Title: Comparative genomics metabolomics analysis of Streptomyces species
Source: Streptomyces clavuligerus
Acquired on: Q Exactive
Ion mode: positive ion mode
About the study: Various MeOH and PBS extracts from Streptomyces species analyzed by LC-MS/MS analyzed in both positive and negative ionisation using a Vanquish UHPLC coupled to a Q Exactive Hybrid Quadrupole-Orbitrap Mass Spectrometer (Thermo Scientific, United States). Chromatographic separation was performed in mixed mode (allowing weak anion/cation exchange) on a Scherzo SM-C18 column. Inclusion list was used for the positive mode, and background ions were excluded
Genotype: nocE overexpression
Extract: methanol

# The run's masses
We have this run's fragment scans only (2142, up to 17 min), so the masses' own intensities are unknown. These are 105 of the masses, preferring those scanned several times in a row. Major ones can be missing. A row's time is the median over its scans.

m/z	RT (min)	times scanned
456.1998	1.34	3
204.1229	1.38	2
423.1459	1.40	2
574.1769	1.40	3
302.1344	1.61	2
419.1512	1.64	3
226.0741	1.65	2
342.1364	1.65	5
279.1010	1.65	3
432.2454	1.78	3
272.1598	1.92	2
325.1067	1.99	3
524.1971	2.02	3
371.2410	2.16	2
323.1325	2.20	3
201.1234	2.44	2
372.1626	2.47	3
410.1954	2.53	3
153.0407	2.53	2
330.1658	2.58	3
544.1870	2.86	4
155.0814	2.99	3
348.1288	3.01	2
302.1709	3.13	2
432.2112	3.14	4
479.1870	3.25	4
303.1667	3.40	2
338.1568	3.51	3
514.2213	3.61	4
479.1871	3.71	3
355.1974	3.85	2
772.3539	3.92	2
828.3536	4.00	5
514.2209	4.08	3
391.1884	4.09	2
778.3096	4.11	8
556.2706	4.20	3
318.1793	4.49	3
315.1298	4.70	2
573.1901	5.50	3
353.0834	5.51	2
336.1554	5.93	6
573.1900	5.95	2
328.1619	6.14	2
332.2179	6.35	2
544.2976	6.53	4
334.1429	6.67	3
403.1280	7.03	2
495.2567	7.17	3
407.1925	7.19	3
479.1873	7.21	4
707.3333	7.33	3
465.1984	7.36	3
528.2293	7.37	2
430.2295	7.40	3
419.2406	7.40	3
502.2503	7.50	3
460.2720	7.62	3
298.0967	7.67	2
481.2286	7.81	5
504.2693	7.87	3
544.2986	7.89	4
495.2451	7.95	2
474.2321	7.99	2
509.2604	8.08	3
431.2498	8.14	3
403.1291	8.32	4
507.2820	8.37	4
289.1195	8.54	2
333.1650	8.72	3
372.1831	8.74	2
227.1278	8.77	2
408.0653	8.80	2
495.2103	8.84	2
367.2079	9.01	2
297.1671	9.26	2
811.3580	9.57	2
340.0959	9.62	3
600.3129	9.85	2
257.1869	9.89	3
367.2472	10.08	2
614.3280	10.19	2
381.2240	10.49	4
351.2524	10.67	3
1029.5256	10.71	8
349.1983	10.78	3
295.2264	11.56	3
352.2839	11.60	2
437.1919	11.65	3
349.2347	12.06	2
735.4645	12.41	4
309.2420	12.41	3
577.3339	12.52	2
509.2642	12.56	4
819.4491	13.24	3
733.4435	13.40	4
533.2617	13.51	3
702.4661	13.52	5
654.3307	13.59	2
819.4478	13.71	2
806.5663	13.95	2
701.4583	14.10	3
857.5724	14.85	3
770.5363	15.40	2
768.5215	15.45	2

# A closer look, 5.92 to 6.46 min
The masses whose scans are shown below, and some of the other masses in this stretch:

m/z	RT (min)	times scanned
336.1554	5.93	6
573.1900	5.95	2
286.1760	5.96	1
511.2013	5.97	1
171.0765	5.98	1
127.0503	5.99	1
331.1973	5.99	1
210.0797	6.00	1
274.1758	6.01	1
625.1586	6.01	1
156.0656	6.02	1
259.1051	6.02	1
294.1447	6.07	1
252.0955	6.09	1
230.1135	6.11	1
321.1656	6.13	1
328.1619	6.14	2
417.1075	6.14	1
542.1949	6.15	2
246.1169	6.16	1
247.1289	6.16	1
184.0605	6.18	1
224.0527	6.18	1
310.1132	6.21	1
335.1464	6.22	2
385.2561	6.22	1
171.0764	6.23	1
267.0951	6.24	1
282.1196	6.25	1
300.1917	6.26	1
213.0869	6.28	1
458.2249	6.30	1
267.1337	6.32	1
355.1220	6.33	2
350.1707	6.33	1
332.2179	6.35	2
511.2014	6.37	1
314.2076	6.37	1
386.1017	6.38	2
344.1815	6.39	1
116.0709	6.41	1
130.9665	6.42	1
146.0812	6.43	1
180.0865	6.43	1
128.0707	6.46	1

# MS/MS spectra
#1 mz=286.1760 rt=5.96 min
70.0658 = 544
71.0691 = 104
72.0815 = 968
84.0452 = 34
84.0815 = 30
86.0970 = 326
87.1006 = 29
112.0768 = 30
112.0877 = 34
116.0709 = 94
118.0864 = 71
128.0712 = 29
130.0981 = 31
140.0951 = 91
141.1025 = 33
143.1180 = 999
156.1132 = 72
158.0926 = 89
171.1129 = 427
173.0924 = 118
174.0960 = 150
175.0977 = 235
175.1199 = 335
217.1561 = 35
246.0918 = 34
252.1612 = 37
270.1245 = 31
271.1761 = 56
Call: C13H24N3O4+; most likely C13H23N3O4 as [M+H]+. No structure assigned.
Peak formulas, by exact mass: 175.0977 C8H15O4+ | 173.0924 C7H13N2O3+ | 171.1129 C8H15N2O2+ | 158.0926 C6H12N3O2+ | 156.1132 C7H14N3O+ | 143.1180 C7H15N2O+ | 118.0864 C5H12NO2+ | 116.0709 C5H10NO2+ | 86.0970 C5H12N+ | 72.0815 C4H10N+ | 70.0658 C4H8N+

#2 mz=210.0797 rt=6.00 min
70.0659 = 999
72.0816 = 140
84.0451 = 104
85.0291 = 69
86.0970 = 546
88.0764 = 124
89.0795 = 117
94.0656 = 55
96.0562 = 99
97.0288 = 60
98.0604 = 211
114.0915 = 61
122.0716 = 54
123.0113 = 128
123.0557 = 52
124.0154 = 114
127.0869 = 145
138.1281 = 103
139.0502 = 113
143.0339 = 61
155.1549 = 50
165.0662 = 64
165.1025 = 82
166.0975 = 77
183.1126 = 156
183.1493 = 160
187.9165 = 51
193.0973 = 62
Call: Tentatively 3[N-Morpholino]propane sulfonic acid, O=S(=O)(O)CCCN1CCOCC1 or a related isomer (C7H15NO4S, [M+H]+). This scan alone may not settle the call.
Possible structures (probability): 3[N-Morpholino]propane sulfonic acid, O=S(=O)(O)CCCN1CCOCC1 as [M+H]+ (0.26) | 3-[bis(2-hydroxyethyl)amino]propane-1-sulfonic acid, O=S(=O)(O)CCCN(CCO)CCO as [M+H-H2O]+ (0.04) | not listed (0.70)
Peak formulas, by exact mass: 123.0113 C3H7O3S+ loss of C4H9NO | 114.0915 C6H12NO+ loss of CH4O3S | 98.0604 C5H8NO+ | 97.0288 C5H5O2+ | 94.0656 C6H8N+ | 88.0764 C4H10NO+ | 86.0970 C5H12N+ | 85.0291 C4H5O2+ | 84.0451 C4H6NO+ | 72.0816 C4H10N+ | 70.0659 C4H8N+

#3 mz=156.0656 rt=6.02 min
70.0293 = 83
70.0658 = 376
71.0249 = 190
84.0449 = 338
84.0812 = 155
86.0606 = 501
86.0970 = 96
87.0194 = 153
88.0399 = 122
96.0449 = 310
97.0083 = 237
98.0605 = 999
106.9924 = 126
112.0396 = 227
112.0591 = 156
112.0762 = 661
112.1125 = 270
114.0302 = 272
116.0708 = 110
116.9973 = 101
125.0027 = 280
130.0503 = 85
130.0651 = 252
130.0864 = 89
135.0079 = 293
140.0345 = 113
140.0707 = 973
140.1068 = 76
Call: Ion formula C7H10NO3+; adduct and structure open.
Peak formulas, by exact mass: 140.0345 C6H6NO3+ loss of CH4 | 130.0503 C5H8NO3+ loss of C2H2 | 112.0762 C6H10NO+ loss of CO2 | 112.0396 C5H6NO2+ loss of C2H4O | 98.0605 C5H8NO+ loss of C2H2O2 | 96.0449 C5H6NO+ loss of C2H4O2 | 88.0399 C3H6NO2+ loss of C4H4O | 86.0606 C4H8NO+ loss of C3H2O2 | 84.0812 C5H10N+ loss of C2O3 | 84.0449 C4H6NO+ loss of C3H4O2 | 70.0658 C4H8N+ loss of C3H2O3 | 70.0293 C3H4NO+ loss of C4H6O2

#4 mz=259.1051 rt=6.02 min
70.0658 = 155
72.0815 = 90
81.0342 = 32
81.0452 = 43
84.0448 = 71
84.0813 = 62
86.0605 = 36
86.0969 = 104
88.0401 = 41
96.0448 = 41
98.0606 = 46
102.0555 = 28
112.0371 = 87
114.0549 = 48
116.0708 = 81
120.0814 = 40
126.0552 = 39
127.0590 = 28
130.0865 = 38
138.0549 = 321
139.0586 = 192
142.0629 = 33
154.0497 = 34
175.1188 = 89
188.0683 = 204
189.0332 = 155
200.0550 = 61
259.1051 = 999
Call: C12H16N2NaO3+; most likely C12H16N2O3 as [M+Na]+. No structure assigned. Likely class: Carboxylic acids and derivatives. Another ion of the same compound would help confirm this.
Peak formulas, by exact mass: 259.1051 C12H16N2NaO3+ (precursor) | 188.0683 C9H11NNaO2+ loss of C3H5NO | 154.0497 C7H8NO3+ | 142.0629 C8H9NNa+ | 138.0549 C7H8NO2+ | 130.0865 C6H12NO2+ | 126.0552 C6H8NO2+ | 120.0814 C8H10N+ | 116.0708 C5H10NO2+ | 114.0549 C5H8NO2+ | 112.0371 C3H7NNaO2+ | 102.0555 C4H8NO2+ | 98.0606 C5H8NO+ | 96.0448 C5H6NO+ | 88.0401 C3H6NO2+ | 86.0969 C5H12N+ | 86.0605 C4H8NO+ | 84.0813 C5H10N+ | 84.0448 C4H6NO+ | 81.0452 C4H5N2+ | 81.0342 C5H5O+ | 72.0815 C4H10N+ | 70.0658 C4H8N+

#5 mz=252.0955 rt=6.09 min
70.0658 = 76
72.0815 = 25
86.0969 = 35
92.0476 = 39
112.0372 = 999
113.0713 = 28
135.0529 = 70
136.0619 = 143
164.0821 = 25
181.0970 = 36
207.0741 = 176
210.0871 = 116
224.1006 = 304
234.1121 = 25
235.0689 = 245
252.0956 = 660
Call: Ion formula C9H15N3NaO4+; adduct and structure open. Likely class: Carboxylic acids and derivatives. Another ion of the same compound would help confirm this.
Peak formulas, by exact mass: 252.0956 C9H15N3NaO4+ (precursor) | 235.0689 C9H12N2NaO4+ loss of NH3 | 224.1006 C8H15N3NaO3+ loss of CO | 210.0871 C9H12N3O3+ | 207.0741 C8H12N2NaO3+ loss of CH3NO | 135.0529 C5H8N2NaO+ | 112.0372 C3H7NNaO2+ | 70.0658 C4H8N+

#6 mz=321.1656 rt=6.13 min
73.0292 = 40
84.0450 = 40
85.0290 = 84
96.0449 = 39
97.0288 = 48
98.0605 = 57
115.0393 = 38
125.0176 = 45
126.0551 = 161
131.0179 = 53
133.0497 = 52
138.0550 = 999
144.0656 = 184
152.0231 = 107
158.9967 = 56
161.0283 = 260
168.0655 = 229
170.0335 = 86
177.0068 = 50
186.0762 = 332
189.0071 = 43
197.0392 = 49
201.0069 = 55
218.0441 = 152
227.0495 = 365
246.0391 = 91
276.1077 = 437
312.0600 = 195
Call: Tentative composition C13H25N2O7+.
Peak formulas, by exact mass: 276.1077 C11H18NO7+ loss of C2H7N | 186.0762 C8H12NO4+ | 168.0655 C8H10NO3+ | 144.0656 C6H10NO3+ | 138.0550 C7H8NO2+ | 133.0497 C5H9O4+ | 126.0551 C6H8NO2+ | 98.0605 C5H8NO+ | 97.0288 C5H5O2+ | 85.0290 C4H5O2+ | 84.0450 C4H6NO+ | 73.0292 C3H5O2+

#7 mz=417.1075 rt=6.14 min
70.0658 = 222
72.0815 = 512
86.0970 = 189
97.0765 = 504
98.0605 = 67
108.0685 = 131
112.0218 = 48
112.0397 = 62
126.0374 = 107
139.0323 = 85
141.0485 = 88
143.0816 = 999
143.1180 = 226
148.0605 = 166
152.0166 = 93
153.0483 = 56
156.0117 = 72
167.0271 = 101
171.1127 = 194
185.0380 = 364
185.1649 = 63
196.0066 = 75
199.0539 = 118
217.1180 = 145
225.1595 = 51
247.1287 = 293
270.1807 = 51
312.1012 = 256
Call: Tentatively O-Carbamoyl-deacetylcephalosporin C, NC(=O)OCC1=C(C(=O)O)N2C(=O)C(NC(=O)CCCC(N)C(=O)O)C2SC1 or a related isomer (C15H20N4O8S, [M+H]+). Likely class: Lactams.
Possible structures for C15H20N4O8S [M+H]+ (probability): O-Carbamoyl-deacetylcephalosporin C, NC(=O)OCC1=C(C(=O)O)N2C(=O)C(NC(=O)CCCC(N)C(=O)O)C2SC1 (0.42) | not listed (0.58)
Peak formulas, by exact mass: 312.1012 C13H18N3O4S+ | 225.1595 C12H21N2O2+ | 217.1180 C9H17N2O4+ | 199.0539 C8H11N2O2S+ | 196.0066 C8H6NO3S+ | 171.1127 C8H15N2O2+ | 167.0271 C7H7N2OS+ | 156.0117 C6H6NO2S+ | 153.0483 C7H9N2S+ | 152.0166 C7H6NOS+ | 148.0605 C5H10NO4+ | 143.1180 C7H15N2O+ | 143.0816 C6H11N2O2+ | 141.0485 C6H9N2S+ | 139.0323 C6H7N2S+ | 126.0374 C6H8NS+ | 112.0397 C5H6NO2+ | 112.0218 C5H6NS+ | 108.0685 C6H8N2+• | 98.0605 C5H8NO+ | 97.0765 C5H9N2+ | 86.0970 C5H12N+ | 72.0815 C4H10N+ | 70.0658 C4H8N+

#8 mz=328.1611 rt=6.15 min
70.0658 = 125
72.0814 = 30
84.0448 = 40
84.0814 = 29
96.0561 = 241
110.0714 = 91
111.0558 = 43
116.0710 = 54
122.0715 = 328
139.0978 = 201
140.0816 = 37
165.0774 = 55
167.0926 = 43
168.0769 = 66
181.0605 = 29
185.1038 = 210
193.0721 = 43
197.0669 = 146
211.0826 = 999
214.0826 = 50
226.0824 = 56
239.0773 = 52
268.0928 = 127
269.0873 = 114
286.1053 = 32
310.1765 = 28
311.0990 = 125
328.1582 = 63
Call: C13H22N5O5+; most likely C13H21N5O5 as [M+H]+. No structure assigned.
Possible structures for C13H21N5O5 [M+H]+ (probability): CC(C)C(NC(=O)NC(CCc1cnc(N)[nH]1)C(=O)O)C(=O)O (in silico) (0.16) | not listed (0.84)
Peak formulas, by exact mass: 268.0928 C11H14N3O5+ loss of C2H8N2 | 239.0773 C9H11N4O4+ loss of C4H11NO | 226.0824 C9H12N3O4+ | 214.0826 C8H12N3O4+ | 211.0826 C8H11N4O3+ | 197.0669 C7H9N4O3+ | 193.0721 C8H9N4O2+ | 185.1038 C7H13N4O2+ | 168.0769 C7H10N3O2+ | 165.0774 C7H9N4O+ | 139.0978 C6H11N4+ | 122.0715 C6H8N3+ | 116.0710 C5H10NO2+ | 111.0558 C5H7N2O+ | 110.0714 C5H8N3+ | 96.0561 C4H6N3+ | 84.0448 C4H6NO+ | 70.0658 C4H8N+

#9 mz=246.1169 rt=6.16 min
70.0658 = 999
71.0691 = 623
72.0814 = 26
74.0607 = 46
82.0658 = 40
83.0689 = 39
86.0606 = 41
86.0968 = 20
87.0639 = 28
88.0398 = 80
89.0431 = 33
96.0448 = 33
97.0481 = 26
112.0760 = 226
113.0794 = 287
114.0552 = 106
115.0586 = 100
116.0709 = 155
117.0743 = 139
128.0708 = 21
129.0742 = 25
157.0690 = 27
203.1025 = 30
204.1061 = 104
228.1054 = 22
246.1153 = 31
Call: Ion formula C10H17N2O5+; adduct and structure open. What was isolated is the M+1 isotope of that ion.

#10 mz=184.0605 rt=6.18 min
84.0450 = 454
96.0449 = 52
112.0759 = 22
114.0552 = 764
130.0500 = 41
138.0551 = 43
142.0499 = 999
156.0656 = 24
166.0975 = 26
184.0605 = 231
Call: Ion formula C8H10NO4+; adduct and structure open. Likely class: Carboxylic acids and derivatives.
Peak formulas, by exact mass: 184.0605 C8H10NO4+ (precursor) | 142.0499 C6H8NO3+ loss of C2H2O | 138.0551 C7H8NO2+ loss of CH2O2 | 130.0500 C5H8NO3+ loss of C3H2O | 114.0552 C5H8NO2+ loss of C3H2O2 | 96.0449 C5H6NO+ loss of C3H4O3 | 84.0450 C4H6NO+

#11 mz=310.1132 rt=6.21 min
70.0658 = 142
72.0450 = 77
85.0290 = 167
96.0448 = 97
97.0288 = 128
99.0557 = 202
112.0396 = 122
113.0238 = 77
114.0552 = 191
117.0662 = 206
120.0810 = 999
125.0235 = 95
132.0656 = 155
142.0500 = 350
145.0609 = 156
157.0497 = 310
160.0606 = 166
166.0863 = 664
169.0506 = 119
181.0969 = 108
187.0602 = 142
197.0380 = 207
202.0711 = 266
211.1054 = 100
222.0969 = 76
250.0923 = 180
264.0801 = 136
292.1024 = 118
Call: C11H20NO9+; most likely C11H19NO9 as [M+H]+. No structure assigned.
Peak formulas, by exact mass: 292.1024 C11H18NO8+ loss of H2O | 250.0923 C9H16NO7+ loss of C2H4O2 | 222.0969 C8H16NO6+ loss of C3H4O3 | 202.0711 C8H12NO5+ | 187.0602 C8H11O5+ | 169.0506 C8H9O4+ | 166.0863 C9H12NO2+ | 160.0606 C6H10NO4+ | 157.0497 C7H9O4+ | 142.0500 C6H8NO3+ | 132.0656 C5H10NO3+ | 125.0235 C6H5O3+ | 120.0810 C8H10N+ | 114.0552 C5H8NO2+ | 113.0238 C5H5O3+ | 112.0396 C5H6NO2+ | 97.0288 C5H5O2+ | 96.0448 C5H6NO+ | 85.0290 C4H5O2+ | 72.0450 C3H6NO+ | 70.0658 C4H8N+

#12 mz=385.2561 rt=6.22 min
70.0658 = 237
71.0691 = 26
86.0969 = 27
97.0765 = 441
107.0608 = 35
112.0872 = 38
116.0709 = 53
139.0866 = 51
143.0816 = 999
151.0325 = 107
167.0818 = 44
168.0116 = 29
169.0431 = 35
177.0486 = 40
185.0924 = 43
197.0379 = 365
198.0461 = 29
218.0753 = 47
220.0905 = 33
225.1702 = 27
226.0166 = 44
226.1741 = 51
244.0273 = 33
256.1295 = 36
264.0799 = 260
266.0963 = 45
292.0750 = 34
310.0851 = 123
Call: Low-mass fragments fit 143.0816 C6H11N2O2+, 139.0866 C7H11N2O+, 116.0709 C5H10NO2+, 97.0765 C5H9N2+.

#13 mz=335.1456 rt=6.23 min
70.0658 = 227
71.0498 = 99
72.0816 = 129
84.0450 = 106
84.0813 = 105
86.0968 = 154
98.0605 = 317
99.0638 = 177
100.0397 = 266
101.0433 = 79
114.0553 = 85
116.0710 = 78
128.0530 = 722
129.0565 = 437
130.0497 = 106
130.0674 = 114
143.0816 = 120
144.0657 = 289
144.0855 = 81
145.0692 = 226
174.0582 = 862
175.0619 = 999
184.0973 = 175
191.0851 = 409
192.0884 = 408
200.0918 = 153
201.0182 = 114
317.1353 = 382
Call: Neutral losses: H2O to 317.1353. Tentative formulas, best first: C14H27N2O3S2+ 0.82. The first would be C14H26N2O3S2 as [M+H]+. Assuming C14H27N2O3S2+: assigned ions: 317.1353 C14H25N2O2S2+, 192.0884 C8H18NS2+, 191.0851 C7H15N2O2S+, 184.0973 C9H14NO3+, 175.0619 C8H15S2+, 174.0582 C7H12NO2S+, 145.0692 C7H13OS+, 144.0657 C6H10NO3+, 143.0816 C6H11N2O2+, 130.0497 C5H8NO3+, 128.0530 C6H10NS+, 116.0710 C5H10NO2+, 114.0553 C5H8NO2+, 100.0397 C4H6NO2+, 98.0605 C5H8NO+, 86.0968 C5H12N+, 84.0813 C5H10N+, 84.0450 C4H6NO+, 72.0816 C4H10N+, 71.0498 C4H7O+, 70.0658 C4H8N+.

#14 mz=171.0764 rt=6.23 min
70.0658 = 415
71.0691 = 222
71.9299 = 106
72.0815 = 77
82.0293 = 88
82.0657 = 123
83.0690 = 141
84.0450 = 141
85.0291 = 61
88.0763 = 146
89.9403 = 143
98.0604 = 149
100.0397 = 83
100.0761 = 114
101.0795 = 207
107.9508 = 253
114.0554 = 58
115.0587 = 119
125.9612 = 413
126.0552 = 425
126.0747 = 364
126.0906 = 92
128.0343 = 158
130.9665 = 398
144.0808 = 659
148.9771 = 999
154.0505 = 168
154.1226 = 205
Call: C7H11N2O3+; most likely C7H10N2O3 as [M+H]+. No structure assigned. Some main peaks are unassigned, so the spectrum may be mixed.

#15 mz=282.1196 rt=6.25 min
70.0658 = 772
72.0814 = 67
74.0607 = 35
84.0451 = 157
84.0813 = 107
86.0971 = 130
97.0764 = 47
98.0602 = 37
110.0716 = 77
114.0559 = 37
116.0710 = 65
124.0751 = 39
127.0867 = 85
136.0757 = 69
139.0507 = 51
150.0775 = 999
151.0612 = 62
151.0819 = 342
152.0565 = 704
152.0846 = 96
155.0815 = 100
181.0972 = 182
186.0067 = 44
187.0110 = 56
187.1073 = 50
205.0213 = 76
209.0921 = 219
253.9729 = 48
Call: Ion formula C11H16N5O4+; adduct and structure open.
Peak formulas, by exact mass: 209.0921 C10H13N2O3+ loss of CH3N3O | 187.1073 C8H15N2O3+ loss of C3HN3O | 181.0972 C9H13N2O2+ | 155.0815 C7H11N2O2+ | 152.0565 C5H6N5O+ | 151.0612 C6H7N4O+ | 150.0775 C6H8N5+ | 139.0507 C6H7N2O2+ | 136.0757 C8H10NO+ | 127.0867 C6H11N2O+ | 116.0710 C5H10NO2+ | 110.0716 C5H8N3+ | 97.0764 C5H9N2+ | 86.0971 C5H12N+ | 84.0813 C5H10N+ | 84.0451 C4H6NO+ | 72.0814 C4H10N+ | 70.0658 C4H8N+

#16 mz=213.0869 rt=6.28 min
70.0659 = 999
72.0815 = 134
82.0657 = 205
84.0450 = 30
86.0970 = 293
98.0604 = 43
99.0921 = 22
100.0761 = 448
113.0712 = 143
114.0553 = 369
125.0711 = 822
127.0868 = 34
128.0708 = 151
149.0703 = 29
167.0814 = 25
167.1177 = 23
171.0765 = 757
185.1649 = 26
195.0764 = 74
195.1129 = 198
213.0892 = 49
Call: C9H13N2O4+; most likely C9H12N2O4 as [M+H]+. No structure assigned. Likely class: Carboxylic acids and derivatives.
Peak formulas, by exact mass: 213.0892 C9H13N2O4+ (precursor) | 195.0764 C9H11N2O3+ loss of H2O | 171.0765 C7H11N2O3+ loss of C2H2O | 128.0708 C6H10NO2+ loss of C3H3NO2 | 125.0711 C6H9N2O+ loss of C3H4O3 | 114.0553 C5H8NO2+ loss of C4H5NO2 | 113.0712 C5H9N2O+ | 100.0761 C5H10NO+ | 98.0604 C5H8NO+ | 82.0657 C5H8N+ | 72.0815 C4H10N+ | 70.0659 C4H8N+

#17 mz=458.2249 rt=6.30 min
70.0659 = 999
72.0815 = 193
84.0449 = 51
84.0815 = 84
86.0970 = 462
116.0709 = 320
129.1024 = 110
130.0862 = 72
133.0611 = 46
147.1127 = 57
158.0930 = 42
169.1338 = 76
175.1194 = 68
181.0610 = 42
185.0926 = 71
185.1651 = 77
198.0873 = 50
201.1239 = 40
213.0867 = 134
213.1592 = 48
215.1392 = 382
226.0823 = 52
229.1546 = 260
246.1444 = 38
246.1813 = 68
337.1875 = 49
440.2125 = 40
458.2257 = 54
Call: C19H32N5O8+; most likely C19H31N5O8 as [M+H]+. No structure assigned.
Possible structures for C19H31N5O8 [M+H]+ (probability): CC(C)C(NC(=O)C1CCCN1C(=O)C(CC(=O)O)NC(=O)C(N)CCC(N)=O)C(=O)O (in silico) (0.11) | not listed (0.89)
Peak formulas, by exact mass: 458.2257 C19H32N5O8+ (precursor) | 246.1813 C11H24N3O3+ | 229.1546 C11H21N2O3+ | 226.0823 C9H12N3O4+ | 215.1392 C10H19N2O3+ | 213.0867 C9H13N2O4+ | 198.0873 C8H12N3O3+ | 185.1651 C10H21N2O+ | 185.0926 C8H13N2O3+ | 181.0610 C8H9N2O3+ | 175.1194 C6H15N4O2+ | 169.1338 C9H17N2O+ | 158.0930 C6H12N3O2+ | 147.1127 C6H15N2O2+ | 133.0611 C4H9N2O3+ | 130.0862 C6H12NO2+ | 129.1024 C6H13N2O+ | 116.0709 C5H10NO2+ | 86.0970 C5H12N+ | 84.0815 C5H10N+ | 84.0449 C4H6NO+ | 72.0815 C4H10N+ | 70.0659 C4H8N+

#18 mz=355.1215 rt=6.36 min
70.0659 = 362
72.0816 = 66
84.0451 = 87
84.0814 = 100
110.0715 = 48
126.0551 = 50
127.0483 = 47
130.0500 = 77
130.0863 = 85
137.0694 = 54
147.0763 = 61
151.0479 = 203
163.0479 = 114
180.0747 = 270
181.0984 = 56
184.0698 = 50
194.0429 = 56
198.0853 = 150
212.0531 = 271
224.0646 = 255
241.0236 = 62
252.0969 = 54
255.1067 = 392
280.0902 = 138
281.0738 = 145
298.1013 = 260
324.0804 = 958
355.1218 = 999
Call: Neutral losses: CH5N to 324.0804, C2H5NO2 to 280.0902. Low-mass fragments fit 147.0763 C5H11N2O3+, 130.0863 C6H12NO2+, 130.0500 C5H8NO3+, 126.0551 C6H8NO2+, 110.0715 C5H8N3+, 84.0814 C5H10N+, 84.0451 C4H6NO+.

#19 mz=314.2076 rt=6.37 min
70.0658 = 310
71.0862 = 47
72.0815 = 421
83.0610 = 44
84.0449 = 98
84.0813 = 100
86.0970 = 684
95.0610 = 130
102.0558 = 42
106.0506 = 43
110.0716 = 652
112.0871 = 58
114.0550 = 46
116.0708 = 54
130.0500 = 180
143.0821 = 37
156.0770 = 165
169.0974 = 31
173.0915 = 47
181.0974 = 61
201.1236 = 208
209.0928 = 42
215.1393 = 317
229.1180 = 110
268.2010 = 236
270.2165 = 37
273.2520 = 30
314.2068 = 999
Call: Ion formula C15H28N3O4+; adduct and structure open.
Peak formulas, by exact mass: 314.2068 C15H28N3O4+ (precursor) | 229.1180 C10H17N2O4+ loss of C5H11N | 215.1393 C10H19N2O3+ loss of C5H9NO | 201.1236 C9H17N2O3+ | 181.0974 C9H13N2O2+ | 173.0915 C7H13N2O3+ | 169.0974 C8H13N2O2+ | 156.0770 C6H10N3O2+ | 143.0821 C6H11N2O2+ | 130.0500 C5H8NO3+ | 116.0708 C5H10NO2+ | 114.0550 C5H8NO2+ | 112.0871 C5H10N3+ | 110.0716 C5H8N3+ | 106.0506 C3H8NO3+ | 102.0558 C4H8NO2+ | 95.0610 C5H7N2+ | 86.0970 C5H12N+ | 84.0813 C5H10N+ | 84.0449 C4H6NO+ | 83.0610 C4H7N2+ | 72.0815 C4H10N+ | 71.0862 C5H11+ | 70.0658 C4H8N+

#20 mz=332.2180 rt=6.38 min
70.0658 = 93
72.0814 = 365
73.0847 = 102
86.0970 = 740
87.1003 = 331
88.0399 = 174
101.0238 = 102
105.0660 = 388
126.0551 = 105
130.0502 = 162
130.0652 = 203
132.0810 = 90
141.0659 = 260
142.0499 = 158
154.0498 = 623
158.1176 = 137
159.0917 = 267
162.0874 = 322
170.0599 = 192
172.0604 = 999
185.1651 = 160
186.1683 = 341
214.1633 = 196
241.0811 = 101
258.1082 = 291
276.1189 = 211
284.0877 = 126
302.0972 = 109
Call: C15H30N3O5+; most likely C15H29N3O5 as [M+H]+. No structure assigned.
Peak formulas, by exact mass: 185.1651 C10H21N2O+ | 172.0604 C7H10NO4+ | 170.0599 C11H8NO+ | 162.0874 C5H12N3O3+ | 159.0917 C10H11N2+ | 158.1176 C8H16NO2+ | 154.0498 C7H8NO3+ | 142.0499 C6H8NO3+ | 141.0659 C6H9N2O2+ | 132.0810 C9H10N+ | 130.0652 C9H8N+ | 130.0502 C5H8NO3+ | 126.0551 C6H8NO2+ | 105.0660 C3H9N2O2+ | 101.0238 C4H5O3+ | 88.0399 C3H6NO2+ | 86.0970 C5H12N+ | 72.0814 C4H10N+ | 70.0658 C4H8N+

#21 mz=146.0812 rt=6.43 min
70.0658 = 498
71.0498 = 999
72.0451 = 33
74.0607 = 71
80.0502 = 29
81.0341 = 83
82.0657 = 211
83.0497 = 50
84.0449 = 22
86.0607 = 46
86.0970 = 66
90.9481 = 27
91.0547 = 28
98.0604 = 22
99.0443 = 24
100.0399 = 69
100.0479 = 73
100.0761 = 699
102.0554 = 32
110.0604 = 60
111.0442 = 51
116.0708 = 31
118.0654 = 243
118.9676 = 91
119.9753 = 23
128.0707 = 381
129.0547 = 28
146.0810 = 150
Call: C6H12NO3+; most likely C6H11NO3 as [M+H]+. No structure assigned.
Peak formulas, by exact mass: 146.0810 C6H12NO3+ (precursor) | 128.0707 C6H10NO2+ loss of H2O | 111.0442 C6H7O2+ loss of H2O + NH3 | 110.0604 C6H8NO+ loss of 2 H2O | 100.0761 C5H10NO+ loss of CH2O2 | 100.0399 C4H6NO2+ loss of C2H6O | 86.0607 C4H8NO+ loss of C2H4O2 | 83.0497 C5H7O+ loss of CH5NO2 | 82.0657 C5H8N+ loss of CH2O2 + H2O | 81.0341 C5H5O+ | 74.0607 C3H8NO+ loss of C3H4O2 | 71.0498 C4H7O+ loss of C2H5NO2 | 70.0658 C4H8N+ loss of C2H4O3

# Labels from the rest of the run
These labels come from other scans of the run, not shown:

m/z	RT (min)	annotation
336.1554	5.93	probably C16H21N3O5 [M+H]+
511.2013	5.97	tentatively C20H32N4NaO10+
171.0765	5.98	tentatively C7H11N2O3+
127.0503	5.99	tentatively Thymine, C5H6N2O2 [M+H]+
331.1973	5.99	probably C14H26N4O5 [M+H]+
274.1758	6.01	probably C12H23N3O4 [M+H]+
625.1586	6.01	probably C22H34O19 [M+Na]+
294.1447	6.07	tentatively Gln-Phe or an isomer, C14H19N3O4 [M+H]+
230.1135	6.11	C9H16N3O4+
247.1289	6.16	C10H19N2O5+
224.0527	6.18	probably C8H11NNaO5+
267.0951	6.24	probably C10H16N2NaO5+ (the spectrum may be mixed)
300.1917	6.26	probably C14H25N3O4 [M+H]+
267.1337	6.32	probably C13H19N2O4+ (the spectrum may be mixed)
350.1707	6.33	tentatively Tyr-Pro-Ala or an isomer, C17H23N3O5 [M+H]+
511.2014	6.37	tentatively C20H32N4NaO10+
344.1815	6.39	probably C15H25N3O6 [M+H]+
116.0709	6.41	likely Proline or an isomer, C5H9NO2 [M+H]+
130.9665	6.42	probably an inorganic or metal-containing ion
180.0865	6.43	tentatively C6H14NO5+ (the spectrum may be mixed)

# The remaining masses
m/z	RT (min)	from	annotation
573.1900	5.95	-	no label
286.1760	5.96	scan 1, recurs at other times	probably C13H23N3O4 [M+H]+ (perhaps background, or a peak's tail)
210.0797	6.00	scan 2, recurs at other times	tentatively 3[N-Morpholino]propane sulfonic acid or an isomer, C7H15NO4S [M+H]+, usually a lab contaminant (perhaps background, or a peak's tail)
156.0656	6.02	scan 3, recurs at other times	C7H10NO3+ (perhaps background, or a peak's tail)
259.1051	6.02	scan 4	probably C12H16N2O3 [M+Na]+
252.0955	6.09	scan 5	probably C9H15N3NaO4+
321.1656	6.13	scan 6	tentatively C13H25N2O7+
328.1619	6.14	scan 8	probably C13H21N5O5 [M+H]+
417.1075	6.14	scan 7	tentatively O-Carbamoyl-deacetylcephalosporin C or an isomer, C15H20N4O8S [M+H]+
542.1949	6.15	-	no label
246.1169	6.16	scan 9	perhaps an isotope peak of C10H17N2O5+
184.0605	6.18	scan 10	C8H10NO4+
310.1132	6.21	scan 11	probably C11H19NO9 [M+H]+
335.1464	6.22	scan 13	no label
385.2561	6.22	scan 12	no label
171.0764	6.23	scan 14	probably C7H10N2O3 [M+H]+ (the spectrum may be mixed)
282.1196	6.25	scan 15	C11H16N5O4+
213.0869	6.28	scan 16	probably C9H12N2O4 [M+H]+
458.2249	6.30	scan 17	probably C19H31N5O8 [M+H]+
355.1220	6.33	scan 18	no label
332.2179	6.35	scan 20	probably C15H29N3O5 [M+H]+
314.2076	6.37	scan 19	C15H28N3O4+
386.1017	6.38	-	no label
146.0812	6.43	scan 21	probably C6H11NO3 [M+H]+
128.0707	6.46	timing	probably [M+H-H2O]+ of the molecule that gives 146.0812 (C6H11NO3)

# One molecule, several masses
- At 6.43 min, 2 masses probably come from one molecule, C6H11NO3: 146.0812 [M+H]+ and 128.0707 [M+H-H2O]+.